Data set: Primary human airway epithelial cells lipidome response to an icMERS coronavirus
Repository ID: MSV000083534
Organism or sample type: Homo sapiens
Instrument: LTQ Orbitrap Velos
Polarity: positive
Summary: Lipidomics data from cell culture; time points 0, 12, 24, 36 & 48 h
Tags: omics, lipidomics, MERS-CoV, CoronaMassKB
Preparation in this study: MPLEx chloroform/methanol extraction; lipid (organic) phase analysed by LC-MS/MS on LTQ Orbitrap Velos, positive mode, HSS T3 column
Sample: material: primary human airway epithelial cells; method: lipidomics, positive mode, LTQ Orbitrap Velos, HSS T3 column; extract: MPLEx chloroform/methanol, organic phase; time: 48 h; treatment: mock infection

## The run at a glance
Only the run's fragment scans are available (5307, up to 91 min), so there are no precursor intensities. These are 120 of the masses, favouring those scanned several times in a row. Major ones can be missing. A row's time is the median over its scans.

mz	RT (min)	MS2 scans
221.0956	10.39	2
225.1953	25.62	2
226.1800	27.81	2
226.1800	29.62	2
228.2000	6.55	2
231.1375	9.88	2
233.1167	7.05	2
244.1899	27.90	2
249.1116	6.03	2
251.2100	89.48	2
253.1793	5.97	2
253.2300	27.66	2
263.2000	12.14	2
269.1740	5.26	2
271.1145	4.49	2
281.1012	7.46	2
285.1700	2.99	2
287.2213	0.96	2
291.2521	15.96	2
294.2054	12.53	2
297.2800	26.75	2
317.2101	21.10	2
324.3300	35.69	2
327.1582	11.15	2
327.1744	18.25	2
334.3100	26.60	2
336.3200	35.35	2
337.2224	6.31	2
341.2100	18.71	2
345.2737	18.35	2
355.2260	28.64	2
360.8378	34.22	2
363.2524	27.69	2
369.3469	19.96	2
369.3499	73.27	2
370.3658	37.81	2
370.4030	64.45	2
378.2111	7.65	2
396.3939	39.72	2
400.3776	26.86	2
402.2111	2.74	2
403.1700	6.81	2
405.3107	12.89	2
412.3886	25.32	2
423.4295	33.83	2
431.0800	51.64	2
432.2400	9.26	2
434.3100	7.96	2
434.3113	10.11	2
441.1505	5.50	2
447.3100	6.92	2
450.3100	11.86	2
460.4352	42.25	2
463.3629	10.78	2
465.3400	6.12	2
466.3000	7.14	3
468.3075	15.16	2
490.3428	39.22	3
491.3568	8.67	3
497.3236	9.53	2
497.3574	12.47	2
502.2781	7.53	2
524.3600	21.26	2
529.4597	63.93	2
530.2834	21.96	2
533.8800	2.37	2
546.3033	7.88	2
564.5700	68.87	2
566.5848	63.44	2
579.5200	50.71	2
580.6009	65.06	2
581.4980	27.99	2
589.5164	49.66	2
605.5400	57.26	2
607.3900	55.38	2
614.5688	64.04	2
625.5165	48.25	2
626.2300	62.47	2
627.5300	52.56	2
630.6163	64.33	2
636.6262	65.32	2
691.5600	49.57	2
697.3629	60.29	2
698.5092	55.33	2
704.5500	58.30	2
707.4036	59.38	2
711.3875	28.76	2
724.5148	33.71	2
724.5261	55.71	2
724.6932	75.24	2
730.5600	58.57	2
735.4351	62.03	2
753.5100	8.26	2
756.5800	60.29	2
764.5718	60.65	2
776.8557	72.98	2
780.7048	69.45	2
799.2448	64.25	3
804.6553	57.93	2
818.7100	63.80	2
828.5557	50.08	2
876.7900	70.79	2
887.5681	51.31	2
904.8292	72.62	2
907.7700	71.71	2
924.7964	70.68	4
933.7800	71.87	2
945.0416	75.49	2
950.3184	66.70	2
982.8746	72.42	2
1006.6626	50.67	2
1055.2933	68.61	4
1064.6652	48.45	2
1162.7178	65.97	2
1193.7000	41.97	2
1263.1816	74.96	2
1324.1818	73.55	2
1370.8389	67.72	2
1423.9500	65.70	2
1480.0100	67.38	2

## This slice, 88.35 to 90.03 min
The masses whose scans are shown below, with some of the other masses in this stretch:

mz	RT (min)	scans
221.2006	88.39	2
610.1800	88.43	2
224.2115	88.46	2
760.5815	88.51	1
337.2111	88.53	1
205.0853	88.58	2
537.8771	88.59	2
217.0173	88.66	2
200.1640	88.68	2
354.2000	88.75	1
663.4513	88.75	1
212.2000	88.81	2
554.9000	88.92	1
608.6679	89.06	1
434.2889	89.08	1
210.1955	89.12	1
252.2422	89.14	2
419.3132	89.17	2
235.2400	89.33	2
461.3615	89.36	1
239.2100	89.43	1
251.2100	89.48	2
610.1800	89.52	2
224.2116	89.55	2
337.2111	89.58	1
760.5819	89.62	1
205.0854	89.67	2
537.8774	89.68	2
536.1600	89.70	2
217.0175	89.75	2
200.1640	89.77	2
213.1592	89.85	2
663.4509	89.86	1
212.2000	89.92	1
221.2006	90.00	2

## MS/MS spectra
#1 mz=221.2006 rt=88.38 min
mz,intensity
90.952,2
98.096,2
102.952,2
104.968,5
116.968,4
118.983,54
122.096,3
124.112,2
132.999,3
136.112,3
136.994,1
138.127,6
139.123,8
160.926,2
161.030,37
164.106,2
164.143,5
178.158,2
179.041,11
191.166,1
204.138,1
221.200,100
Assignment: The ion is C14H25N2+. This ion alone may not settle the call.

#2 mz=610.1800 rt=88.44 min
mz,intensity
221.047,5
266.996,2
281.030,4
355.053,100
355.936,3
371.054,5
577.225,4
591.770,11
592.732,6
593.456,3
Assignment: Reads as siloxane background ion. This scan alone may not settle the call. Estimated probability 0.93.

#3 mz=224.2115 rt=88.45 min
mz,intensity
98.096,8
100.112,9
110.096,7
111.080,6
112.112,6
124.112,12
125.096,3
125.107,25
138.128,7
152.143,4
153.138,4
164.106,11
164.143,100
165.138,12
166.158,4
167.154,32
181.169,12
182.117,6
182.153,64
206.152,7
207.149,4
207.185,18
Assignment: Likely formula C13H25N3 ([M+H]+, ion C13H26N3+). Estimated probability 0.87.
Peak assignments:
207.185 C13H23N2+ (NH3 lost)
181.169 C11H21N2+ (C2H5N lost)
167.154 C10H19N2+ (C3H7N lost)
166.158 C11H20N+ (C2H6N2 lost)
165.138 C10H17N2+ (C3H9N lost)
164.143 C11H18N+ (C2H8N2 lost)
138.128 C9H16N+ (C4H10N2 lost)
125.107 C7H13N2+ (C6H13N lost)
124.112 C8H14N+ (C5H12N2 lost)
112.112 C7H14N+ (C6H12N2 lost)
110.096 C7H12N+ (C6H14N2 lost)
100.112 C6H14N+ (C7H12N2 lost)
98.096 C6H12N+ (C7H14N2 lost)
Candidates for C13H25N3 [M+H]+, with the chance of each:
0.11 CC(C)C1N2CC3(C)CN1CC(C)(C2)C3N
0.89 not listed

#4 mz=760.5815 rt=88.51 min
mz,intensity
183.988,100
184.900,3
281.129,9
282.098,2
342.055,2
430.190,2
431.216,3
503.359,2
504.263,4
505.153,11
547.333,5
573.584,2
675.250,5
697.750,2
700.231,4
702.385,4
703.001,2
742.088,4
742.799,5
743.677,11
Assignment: Ion formula probably C42H83NO8P+.

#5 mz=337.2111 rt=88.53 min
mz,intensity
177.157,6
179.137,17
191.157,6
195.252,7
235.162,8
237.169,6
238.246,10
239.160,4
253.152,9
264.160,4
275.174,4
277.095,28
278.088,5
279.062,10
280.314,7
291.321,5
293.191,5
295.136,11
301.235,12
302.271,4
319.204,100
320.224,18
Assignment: Ion formula probably C18H29N2O4+.

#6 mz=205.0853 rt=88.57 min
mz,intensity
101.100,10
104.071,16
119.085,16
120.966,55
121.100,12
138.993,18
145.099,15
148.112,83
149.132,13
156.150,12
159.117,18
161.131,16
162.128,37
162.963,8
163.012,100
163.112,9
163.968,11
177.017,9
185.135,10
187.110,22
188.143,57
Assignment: Ion formula probably C12H13O3+. The call may need more than this one scan.

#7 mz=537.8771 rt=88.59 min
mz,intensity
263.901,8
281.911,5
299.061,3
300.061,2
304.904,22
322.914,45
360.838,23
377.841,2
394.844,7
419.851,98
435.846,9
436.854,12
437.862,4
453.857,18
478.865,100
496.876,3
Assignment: Reads as inorganic or metal-containing ion. Estimated probability 0.80.

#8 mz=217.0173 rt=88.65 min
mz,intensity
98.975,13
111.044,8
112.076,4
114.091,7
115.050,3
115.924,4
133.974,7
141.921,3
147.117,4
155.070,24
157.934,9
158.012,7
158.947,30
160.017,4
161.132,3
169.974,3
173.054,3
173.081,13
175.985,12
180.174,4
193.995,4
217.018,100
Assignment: Fragments with one fitting formula: 111.044 C6H7O2+.

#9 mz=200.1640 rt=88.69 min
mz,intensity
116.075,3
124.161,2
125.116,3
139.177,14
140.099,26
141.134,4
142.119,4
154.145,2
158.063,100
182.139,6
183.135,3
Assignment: Ion formula probably C11H22NO2+. Much of the strong signal is not assigned to this ion.

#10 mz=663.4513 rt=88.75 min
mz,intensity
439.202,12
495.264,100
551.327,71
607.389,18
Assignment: [M+H]+ of C42H63O4P, probably Tris(2,4-di-tert-butylphenyl)phosphate, CC(C)(C)c1ccc(OP(=O)(Oc2ccc(C(C)(C)C)cc2C(C)(C)C)Oc2ccc(C(C)(C)C)cc2C(C)(C)C)c(C(C)(C)C)c1. Estimated probability 0.80. Class: Organic phosphoric acids and derivatives.
Peak assignments:
607.389 C38H56O4P+ (C4H8 lost)
551.327 C34H48O4P+ (C8H16 lost)
495.264 C30H40O4P+ (C12H24 lost)
439.202 C26H32O4P+
Candidates for C42H63O4P [M+H]+, with the chance of each:
0.80 Tris(2,4-di-tert-butylphenyl)phosphate, CC(C)(C)c1ccc(OP(=O)(Oc2ccc(C(C)(C)C)cc2C(C)(C)C)Oc2ccc(C(C)(C)C)cc2C(C)(C)C)c(C(C)(C)C)c1
0.04 tris(3,5-ditert-butylphenyl) phosphate, CC(C)(C)c1cc(OP(=O)(Oc2cc(C(C)(C)C)cc(C(C)(C)C)c2)Oc2cc(C(C)(C)C)cc(C(C)(C)C)c2)cc(C(C)(C)C)c1
0.16 not listed

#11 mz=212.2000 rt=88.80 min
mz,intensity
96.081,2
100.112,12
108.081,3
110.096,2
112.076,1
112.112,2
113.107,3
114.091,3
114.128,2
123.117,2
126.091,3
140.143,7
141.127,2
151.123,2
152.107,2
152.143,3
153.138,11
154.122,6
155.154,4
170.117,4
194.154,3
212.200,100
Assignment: Ion formula probably C13H26NO+. Estimated probability 0.56.
Peak assignments:
212.200 precursor
154.122 C9H16NO+ (C4H10 lost)
152.143 C10H18N+ (C3H8O lost)
141.127 C9H17O+ (C4H9N lost)
140.143 C9H18N+ (C4H8O lost)
126.091 C7H12NO+ (C6H14 lost)
123.117 C9H15+ (C4H11NO lost)
114.128 C7H16N+ (C6H10O lost)
114.091 C6H12NO+ (C7H14 lost)
112.112 C7H14N+ (C6H12O lost)
112.076 C6H10NO+ (C7H16 lost)
110.096 C7H12N+ (C6H14O lost)
108.081 C7H10N+
100.112 C6H14N+ (C7H12O lost)
96.081 C6H10N+ (C7H16O lost)

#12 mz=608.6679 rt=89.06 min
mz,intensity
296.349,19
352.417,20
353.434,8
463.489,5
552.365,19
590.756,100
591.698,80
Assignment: Reads as inorganic or metal-containing ion. Estimated probability 0.80.

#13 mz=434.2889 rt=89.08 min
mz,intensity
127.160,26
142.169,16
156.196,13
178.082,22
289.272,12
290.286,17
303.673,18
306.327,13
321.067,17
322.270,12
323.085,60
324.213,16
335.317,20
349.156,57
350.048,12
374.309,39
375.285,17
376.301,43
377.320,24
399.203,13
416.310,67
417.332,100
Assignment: Ion formula probably C25H40NO5+. Much of the strong signal is not assigned to this ion.

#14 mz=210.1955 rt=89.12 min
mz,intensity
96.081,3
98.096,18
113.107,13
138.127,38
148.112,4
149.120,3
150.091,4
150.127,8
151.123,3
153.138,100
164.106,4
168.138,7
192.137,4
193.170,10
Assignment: Likely formula C12H23N3 ([M+H]+, ion C12H24N3+). Estimated probability 0.85.
Peak assignments:
193.170 C12H21N2+ (NH3 lost)
153.138 C9H17N2+ (C3H7N lost)
150.127 C10H16N+ (C2H8N2 lost)
138.127 C9H16N+ (C3H8N2 lost)
113.107 C6H13N2+ (C6H11N lost)
98.096 C6H12N+ (C6H12N2 lost)

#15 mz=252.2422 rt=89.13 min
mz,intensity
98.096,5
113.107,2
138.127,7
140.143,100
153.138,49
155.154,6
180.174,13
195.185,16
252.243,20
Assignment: Likely formula C15H29N3 ([M+H]+, ion C15H30N3+). Estimated probability 0.98.
Peak assignments:
252.243 precursor
195.185 C12H23N2+ (C3H7N lost)
180.174 C12H22N+ (C3H8N2 lost)
155.154 C9H19N2+ (C6H11N lost)
153.138 C9H17N2+ (C6H13N lost)
140.143 C9H18N+ (C6H12N2 lost)
138.127 C9H16N+ (C6H14N2 lost)
98.096 C6H12N+ (C9H18N2 lost)

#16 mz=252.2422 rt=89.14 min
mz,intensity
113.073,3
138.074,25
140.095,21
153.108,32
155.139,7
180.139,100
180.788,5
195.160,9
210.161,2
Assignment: The ion is C15H30N3+. This scan alone may not settle the call. Much of the strong signal is not assigned to this ion.

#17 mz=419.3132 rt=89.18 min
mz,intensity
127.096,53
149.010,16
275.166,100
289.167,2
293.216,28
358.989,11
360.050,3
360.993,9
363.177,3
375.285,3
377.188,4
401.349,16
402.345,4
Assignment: Ion formula probably C26H43O4+. This scan alone may not settle the call. Much of the strong signal is not assigned to this ion.

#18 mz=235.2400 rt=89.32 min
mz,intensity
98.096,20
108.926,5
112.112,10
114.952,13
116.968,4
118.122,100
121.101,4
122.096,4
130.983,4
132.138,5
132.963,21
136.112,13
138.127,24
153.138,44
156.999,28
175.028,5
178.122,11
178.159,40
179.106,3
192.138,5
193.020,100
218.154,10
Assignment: The ion at 118.122 would be the monomer if this is a proton-bound dimer.

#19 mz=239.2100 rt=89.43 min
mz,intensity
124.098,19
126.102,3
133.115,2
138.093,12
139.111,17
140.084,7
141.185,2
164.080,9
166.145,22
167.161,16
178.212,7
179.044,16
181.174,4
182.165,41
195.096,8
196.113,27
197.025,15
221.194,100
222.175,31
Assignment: Ion formula probably C14H27N2O+. This scan alone may not settle the call. Much of the strong signal is not assigned to this ion.

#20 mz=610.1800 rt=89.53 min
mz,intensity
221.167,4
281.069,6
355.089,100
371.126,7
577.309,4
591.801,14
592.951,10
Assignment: Reads as siloxane background ion. This scan alone may not settle the call. Estimated probability 0.93.

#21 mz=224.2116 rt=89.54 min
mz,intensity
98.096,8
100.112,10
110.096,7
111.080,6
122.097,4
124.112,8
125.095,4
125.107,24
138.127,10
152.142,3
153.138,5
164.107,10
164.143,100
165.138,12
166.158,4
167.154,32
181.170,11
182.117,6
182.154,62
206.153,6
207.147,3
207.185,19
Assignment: Likely formula C13H25N3 ([M+H]+, ion C13H26N3+). Estimated probability 0.87.
Peak assignments:
207.185 C13H23N2+ (NH3 lost)
181.170 C11H21N2+ (C2H5N lost)
167.154 C10H19N2+ (C3H7N lost)
165.138 C10H17N2+ (C3H9N lost)
164.143 C11H18N+ (C2H8N2 lost)
153.138 C9H17N2+ (C4H9N lost)
138.127 C9H16N+ (C4H10N2 lost)
125.107 C7H13N2+ (C6H13N lost)
124.112 C8H14N+ (C5H12N2 lost)
110.096 C7H12N+ (C6H14N2 lost)
100.112 C6H14N+ (C7H12N2 lost)
98.096 C6H12N+ (C7H14N2 lost)
Candidates for C13H25N3 [M+H]+, with the chance of each:
0.11 CC(C)C1N2CC3(C)CN1CC(C)(C2)C3N
0.89 not listed

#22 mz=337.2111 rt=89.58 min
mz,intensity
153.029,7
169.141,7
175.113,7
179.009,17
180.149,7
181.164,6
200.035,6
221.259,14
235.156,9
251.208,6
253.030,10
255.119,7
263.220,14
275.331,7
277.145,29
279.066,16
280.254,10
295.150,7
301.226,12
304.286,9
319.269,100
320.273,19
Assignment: Ion formula probably C18H29N2O4+. This scan alone may not settle the call. Much of the strong signal is not assigned to this ion.

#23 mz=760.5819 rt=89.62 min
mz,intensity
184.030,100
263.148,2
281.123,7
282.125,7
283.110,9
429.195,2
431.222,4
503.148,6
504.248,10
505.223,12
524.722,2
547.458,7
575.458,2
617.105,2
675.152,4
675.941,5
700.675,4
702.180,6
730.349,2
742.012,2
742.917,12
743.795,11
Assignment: Likely the lipid PC 34:1 (C42H82NO8P, [M+H]+). Estimated probability 0.74.
Peak assignments:
282.125 C14H21NO3P+

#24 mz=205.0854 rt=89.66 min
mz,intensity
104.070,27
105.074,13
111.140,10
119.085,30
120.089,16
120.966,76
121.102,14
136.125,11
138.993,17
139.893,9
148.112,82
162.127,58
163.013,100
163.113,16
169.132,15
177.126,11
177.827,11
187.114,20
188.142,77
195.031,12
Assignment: Neutral losses: C3H2O3 to 119.085. Fragments with one fitting formula: 119.085 C9H11+.

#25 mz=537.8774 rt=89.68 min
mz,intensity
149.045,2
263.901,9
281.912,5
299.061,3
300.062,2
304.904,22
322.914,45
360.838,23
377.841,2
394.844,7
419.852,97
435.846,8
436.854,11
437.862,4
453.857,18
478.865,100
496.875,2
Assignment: Reads as inorganic or metal-containing ion. Estimated probability 0.80.

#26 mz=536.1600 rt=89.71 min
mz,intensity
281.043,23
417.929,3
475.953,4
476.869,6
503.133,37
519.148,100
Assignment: Reads as siloxane background ion. This scan alone may not settle the call. Estimated probability 0.93.

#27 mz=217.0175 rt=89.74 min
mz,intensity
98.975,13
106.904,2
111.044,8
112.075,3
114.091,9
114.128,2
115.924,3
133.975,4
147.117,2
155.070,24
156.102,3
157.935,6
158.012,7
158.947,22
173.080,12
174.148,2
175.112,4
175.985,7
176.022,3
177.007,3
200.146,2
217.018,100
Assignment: Unassigned.

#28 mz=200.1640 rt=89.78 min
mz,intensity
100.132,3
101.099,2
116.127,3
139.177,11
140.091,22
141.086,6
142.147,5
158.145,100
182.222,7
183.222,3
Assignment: Ion formula probably C11H22NO2+. Much of the strong signal is not assigned to this ion.

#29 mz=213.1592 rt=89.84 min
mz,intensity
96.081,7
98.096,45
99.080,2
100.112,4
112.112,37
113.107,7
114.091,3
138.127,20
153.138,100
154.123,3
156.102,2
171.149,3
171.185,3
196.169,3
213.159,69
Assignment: Likely formula C11H20N2O2 ([M+H]+, ion C11H21N2O2+). Estimated probability 0.90.
Peak assignments:
213.159 precursor
153.138 C9H17N2+ (C2H4O2 lost)
138.127 C9H16N+ (C2H5NO2 lost)
113.107 C6H13N2+ (C5H8O2 lost)
112.112 C7H14N+ (C4H7NO2 lost)
98.096 C6H12N+ (C5H9NO2 lost)
96.081 C6H10N+ (C5H11NO2 lost)

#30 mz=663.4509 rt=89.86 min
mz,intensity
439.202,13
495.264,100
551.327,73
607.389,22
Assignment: [M+H]+ of C42H63O4P, probably Tris(2,4-di-tert-butylphenyl)phosphate, CC(C)(C)c1ccc(OP(=O)(Oc2ccc(C(C)(C)C)cc2C(C)(C)C)Oc2ccc(C(C)(C)C)cc2C(C)(C)C)c(C(C)(C)C)c1. Estimated probability 0.80. Class: Organic phosphoric acids and derivatives.
Peak assignments:
607.389 C38H56O4P+ (C4H8 lost)
551.327 C34H48O4P+ (C8H16 lost)
495.264 C30H40O4P+ (C12H24 lost)
439.202 C26H32O4P+
Candidates for C42H63O4P [M+H]+, with the chance of each:
0.80 Tris(2,4-di-tert-butylphenyl)phosphate, CC(C)(C)c1ccc(OP(=O)(Oc2ccc(C(C)(C)C)cc2C(C)(C)C)Oc2ccc(C(C)(C)C)cc2C(C)(C)C)c(C(C)(C)C)c1
0.04 tris(3,5-ditert-butylphenyl) phosphate, CC(C)(C)c1cc(OP(=O)(Oc2cc(C(C)(C)C)cc(C(C)(C)C)c2)Oc2cc(C(C)(C)C)cc(C(C)(C)C)c2)cc(C(C)(C)C)c1
0.16 not listed

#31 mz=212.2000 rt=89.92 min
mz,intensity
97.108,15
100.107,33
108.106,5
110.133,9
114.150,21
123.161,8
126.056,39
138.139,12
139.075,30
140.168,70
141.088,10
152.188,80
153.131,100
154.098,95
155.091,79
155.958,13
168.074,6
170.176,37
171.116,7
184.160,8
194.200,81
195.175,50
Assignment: Ion formula probably C13H26NO+. Much of the strong signal is not assigned to this ion.

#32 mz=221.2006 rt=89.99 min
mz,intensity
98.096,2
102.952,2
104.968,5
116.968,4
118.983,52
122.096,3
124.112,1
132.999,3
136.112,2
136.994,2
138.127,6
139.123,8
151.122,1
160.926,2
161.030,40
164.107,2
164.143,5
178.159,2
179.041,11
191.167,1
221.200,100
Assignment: Fragments with one fitting formula: 164.143 C11H18N+, 139.123 C8H15N2+, 138.127 C9H16N+, 122.096 C8H12N+.

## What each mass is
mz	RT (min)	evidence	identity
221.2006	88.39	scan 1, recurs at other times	probably C14H25N2+ (perhaps background, or a peak's tail)
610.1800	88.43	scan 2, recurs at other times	probably a siloxane background ion (perhaps background, or a peak's tail)
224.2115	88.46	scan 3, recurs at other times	probably C13H25N3 [M+H]+ (perhaps background, or a peak's tail)
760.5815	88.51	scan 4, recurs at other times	tentatively C42H83NO8P+ (perhaps background, or a peak's tail)
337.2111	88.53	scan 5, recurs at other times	tentatively C18H29N2O4+ (perhaps background, or a peak's tail)
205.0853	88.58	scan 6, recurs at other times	tentatively C12H13O3+ (perhaps background, or a peak's tail)
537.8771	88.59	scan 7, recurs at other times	probably an inorganic or metal-containing ion (perhaps background, or a peak's tail)
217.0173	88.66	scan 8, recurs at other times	unknown (perhaps background, or a peak's tail)
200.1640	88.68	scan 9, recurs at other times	tentatively C11H22NO2+ (the spectrum may be mixed) (perhaps background, or a peak's tail)
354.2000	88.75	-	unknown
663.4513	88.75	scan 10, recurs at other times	likely Tris(2,4-di-tert-butylphenyl)phosphate, C42H63O4P [M+H]+, usually a lab contaminant (perhaps background, or a peak's tail)
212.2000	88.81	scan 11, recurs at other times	tentatively C13H26NO+ (perhaps background, or a peak's tail)
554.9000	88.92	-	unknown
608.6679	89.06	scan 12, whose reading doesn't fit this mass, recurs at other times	unknown (perhaps background, or a peak's tail)
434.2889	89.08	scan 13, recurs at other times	tentatively C25H40NO5+ (the spectrum may be mixed) (perhaps background, or a peak's tail)
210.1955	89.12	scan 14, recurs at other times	probably C12H23N3 [M+H]+ (perhaps background, or a peak's tail)
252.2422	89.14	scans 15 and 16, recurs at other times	probably C15H29N3 [M+H]+ (perhaps background, or a peak's tail)
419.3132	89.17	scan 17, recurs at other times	tentatively C26H43O4+ (the spectrum may be mixed) (perhaps background, or a peak's tail)
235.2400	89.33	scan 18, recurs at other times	unknown (perhaps background, or a peak's tail)
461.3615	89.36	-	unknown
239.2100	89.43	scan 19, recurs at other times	tentatively C14H27N2O+ (the spectrum may be mixed) (perhaps background, or a peak's tail)
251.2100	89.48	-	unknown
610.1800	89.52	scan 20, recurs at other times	probably a siloxane background ion (perhaps background, or a peak's tail)
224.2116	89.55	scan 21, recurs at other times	probably C13H25N3 [M+H]+ (perhaps background, or a peak's tail)
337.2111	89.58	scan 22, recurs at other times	tentatively C18H29N2O4+ (the spectrum may be mixed) (perhaps background, or a peak's tail)
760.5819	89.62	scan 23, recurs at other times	likely PC 34:1, C42H82NO8P [M+H]+ (perhaps background, or a peak's tail)
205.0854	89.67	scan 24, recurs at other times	unknown (perhaps background, or a peak's tail)
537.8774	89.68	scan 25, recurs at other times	probably an inorganic or metal-containing ion (perhaps background, or a peak's tail)
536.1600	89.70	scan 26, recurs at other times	probably a siloxane background ion (perhaps background, or a peak's tail)
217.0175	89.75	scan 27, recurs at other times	unknown (perhaps background, or a peak's tail)
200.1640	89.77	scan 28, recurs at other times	tentatively C11H22NO2+ (the spectrum may be mixed) (perhaps background, or a peak's tail)
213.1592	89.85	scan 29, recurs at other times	probably C11H20N2O2 [M+H]+ (perhaps background, or a peak's tail)
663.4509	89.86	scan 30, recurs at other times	likely Tris(2,4-di-tert-butylphenyl)phosphate, C42H63O4P [M+H]+, usually a lab contaminant (perhaps background, or a peak's tail)
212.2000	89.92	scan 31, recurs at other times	tentatively C13H26NO+ (the spectrum may be mixed) (perhaps background, or a peak's tail)
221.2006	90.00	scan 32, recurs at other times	unknown (perhaps background, or a peak's tail)